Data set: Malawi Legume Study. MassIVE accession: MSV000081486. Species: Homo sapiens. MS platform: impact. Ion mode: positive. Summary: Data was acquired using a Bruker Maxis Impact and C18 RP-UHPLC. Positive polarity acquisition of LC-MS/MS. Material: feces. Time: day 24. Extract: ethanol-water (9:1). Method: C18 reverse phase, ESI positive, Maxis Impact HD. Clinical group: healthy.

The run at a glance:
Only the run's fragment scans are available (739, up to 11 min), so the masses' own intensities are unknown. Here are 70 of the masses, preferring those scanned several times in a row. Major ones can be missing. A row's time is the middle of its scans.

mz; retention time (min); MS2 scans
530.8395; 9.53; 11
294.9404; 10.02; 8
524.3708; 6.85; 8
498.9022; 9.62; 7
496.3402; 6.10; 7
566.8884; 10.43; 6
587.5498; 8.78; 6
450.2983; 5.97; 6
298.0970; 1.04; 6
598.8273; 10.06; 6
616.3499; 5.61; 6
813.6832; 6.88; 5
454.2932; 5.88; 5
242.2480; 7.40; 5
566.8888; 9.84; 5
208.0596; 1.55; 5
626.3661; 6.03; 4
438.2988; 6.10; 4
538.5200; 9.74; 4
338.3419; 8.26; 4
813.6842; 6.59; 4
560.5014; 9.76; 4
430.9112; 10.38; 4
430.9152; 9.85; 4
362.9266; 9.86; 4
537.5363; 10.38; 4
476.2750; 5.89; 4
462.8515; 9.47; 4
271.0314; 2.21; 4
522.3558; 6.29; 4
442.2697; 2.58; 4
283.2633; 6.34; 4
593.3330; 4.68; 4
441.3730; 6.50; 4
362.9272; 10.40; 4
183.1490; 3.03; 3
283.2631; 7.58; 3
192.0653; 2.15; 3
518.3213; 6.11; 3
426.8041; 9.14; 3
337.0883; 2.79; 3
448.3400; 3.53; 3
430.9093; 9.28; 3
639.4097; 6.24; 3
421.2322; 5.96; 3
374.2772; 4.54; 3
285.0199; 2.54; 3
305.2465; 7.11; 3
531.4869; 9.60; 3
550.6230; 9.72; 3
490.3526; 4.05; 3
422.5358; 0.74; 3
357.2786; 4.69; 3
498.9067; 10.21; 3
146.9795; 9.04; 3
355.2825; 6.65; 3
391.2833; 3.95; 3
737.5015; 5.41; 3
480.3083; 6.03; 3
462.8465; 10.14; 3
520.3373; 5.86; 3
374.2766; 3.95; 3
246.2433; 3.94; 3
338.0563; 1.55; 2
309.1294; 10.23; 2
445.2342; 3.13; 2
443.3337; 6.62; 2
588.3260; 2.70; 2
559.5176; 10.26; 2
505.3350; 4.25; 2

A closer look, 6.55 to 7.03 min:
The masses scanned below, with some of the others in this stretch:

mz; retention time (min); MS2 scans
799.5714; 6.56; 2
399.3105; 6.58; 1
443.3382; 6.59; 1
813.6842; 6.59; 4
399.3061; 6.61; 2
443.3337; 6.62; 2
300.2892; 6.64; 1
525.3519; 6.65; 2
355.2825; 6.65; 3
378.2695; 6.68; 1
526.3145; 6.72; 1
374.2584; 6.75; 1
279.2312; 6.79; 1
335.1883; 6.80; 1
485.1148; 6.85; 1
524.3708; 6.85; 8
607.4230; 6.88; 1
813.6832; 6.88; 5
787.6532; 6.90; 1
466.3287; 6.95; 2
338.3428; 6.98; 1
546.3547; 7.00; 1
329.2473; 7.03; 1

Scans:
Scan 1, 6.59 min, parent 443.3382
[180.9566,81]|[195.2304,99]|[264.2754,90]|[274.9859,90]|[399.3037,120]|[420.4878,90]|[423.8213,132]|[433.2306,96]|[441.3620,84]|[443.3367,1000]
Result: Tentative composition C23H48NaO6+. Another ion of the same compound would help confirm this.

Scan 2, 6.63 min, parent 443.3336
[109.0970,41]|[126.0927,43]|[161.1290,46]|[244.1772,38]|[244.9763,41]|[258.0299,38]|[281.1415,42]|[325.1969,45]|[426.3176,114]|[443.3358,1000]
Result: Tentative composition C23H48NaO6+. Another ion of the same compound would help confirm this.

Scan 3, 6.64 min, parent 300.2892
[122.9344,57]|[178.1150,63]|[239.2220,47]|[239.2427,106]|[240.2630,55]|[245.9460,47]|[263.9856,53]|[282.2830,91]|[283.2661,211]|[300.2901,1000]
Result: Composition C18H38NO2+; not identified further.

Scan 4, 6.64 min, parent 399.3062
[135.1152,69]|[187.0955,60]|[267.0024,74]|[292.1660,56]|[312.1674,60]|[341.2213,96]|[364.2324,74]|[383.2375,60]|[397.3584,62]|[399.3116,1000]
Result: Tentative composition C21H44NaO5+. Another ion of the same compound would help confirm this.

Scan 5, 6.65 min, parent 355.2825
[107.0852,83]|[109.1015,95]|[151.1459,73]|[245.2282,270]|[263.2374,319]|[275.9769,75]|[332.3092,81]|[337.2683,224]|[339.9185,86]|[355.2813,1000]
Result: Probably MG 18:2, C21H38O4, as [M+H]+.

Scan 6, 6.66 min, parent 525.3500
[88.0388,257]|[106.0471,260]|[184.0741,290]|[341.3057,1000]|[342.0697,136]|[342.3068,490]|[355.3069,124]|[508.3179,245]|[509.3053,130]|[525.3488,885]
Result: Fragments with one fitting formula: 88.0388 C3H6NO2+.

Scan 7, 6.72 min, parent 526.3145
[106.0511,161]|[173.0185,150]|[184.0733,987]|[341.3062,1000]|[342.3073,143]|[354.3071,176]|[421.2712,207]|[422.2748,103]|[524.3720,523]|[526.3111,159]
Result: A weak lead: LPS 18:0, C24H48NO9P, [M+H]+.
Assigned peaks: 526.3111: precursor; 421.2712: C21H42O6P+ (loss of C3H7NO3); 341.3062: C21H41O3+ (loss of C3H8NO6P); 184.0733: C5H15NO4P+; 106.0511: C3H8NO3+

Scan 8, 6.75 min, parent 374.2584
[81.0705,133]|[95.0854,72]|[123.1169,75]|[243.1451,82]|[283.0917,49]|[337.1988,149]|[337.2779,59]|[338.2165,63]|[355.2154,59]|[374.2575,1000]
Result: Fragments with one fitting formula: 123.1169 C9H15+, 95.0854 C7H11+, 81.0705 C6H9+.

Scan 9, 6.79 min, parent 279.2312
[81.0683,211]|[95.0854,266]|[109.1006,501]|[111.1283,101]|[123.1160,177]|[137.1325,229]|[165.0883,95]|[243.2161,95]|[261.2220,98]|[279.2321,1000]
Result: Composition C18H31O2+; not identified further.

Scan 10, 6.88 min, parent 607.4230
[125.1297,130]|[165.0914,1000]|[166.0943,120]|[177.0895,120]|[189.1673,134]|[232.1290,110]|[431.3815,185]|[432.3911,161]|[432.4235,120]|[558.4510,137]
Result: Tentative composition C35H59O8+. Much of the strong signal is not assigned to this ion.

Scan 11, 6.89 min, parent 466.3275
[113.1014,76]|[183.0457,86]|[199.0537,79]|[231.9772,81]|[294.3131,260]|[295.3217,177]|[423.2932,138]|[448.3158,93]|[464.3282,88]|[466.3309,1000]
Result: Composition C23H49NO6P+; not identified further. A better scan would help confirm this.

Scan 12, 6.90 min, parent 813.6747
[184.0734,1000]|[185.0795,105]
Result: A weak lead: SM 42:3;O2, C47H91N2O6P, [M+H]+. The selected precursor is its M+2 isotope peak.

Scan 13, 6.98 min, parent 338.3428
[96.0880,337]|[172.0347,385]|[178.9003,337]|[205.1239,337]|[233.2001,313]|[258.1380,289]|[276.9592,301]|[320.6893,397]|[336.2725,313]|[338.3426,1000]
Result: Tentative composition C22H44NO+. A better scan would help confirm this.

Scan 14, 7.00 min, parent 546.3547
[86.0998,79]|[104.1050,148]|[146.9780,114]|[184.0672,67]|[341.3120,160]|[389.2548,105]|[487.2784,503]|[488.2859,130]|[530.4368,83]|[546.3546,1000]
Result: A weak lead: LPC 18:0, C26H54NO7P, [M+Na]+.

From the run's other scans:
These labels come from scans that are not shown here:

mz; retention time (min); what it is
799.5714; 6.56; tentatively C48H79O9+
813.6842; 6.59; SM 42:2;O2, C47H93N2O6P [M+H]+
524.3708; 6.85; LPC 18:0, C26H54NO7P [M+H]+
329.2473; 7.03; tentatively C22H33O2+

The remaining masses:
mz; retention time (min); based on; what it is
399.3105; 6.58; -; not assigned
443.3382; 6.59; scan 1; tentatively C23H48NaO6+
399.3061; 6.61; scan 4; tentatively C21H44NaO5+
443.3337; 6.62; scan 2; tentatively C23H48NaO6+
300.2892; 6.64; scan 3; probably C18H38NO2+
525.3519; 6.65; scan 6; not assigned
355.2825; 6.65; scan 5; likely MG 18:2, C21H38O4 [M+H]+
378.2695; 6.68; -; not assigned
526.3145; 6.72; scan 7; tentatively LPS 18:0, C24H48NO9P [M+H]+
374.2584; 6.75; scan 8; not assigned
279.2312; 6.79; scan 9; probably C18H31O2+
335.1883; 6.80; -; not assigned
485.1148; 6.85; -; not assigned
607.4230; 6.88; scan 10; tentatively C35H59O8+ (the spectrum may be mixed)
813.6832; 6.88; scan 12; perhaps an isotope peak of C47H92N2O6P+
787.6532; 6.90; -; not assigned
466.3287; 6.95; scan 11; probably C23H49NO6P+
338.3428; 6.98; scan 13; tentatively C22H44NO+
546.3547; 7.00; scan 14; tentatively LPC 18:0, C26H54NO7P [M+Na]+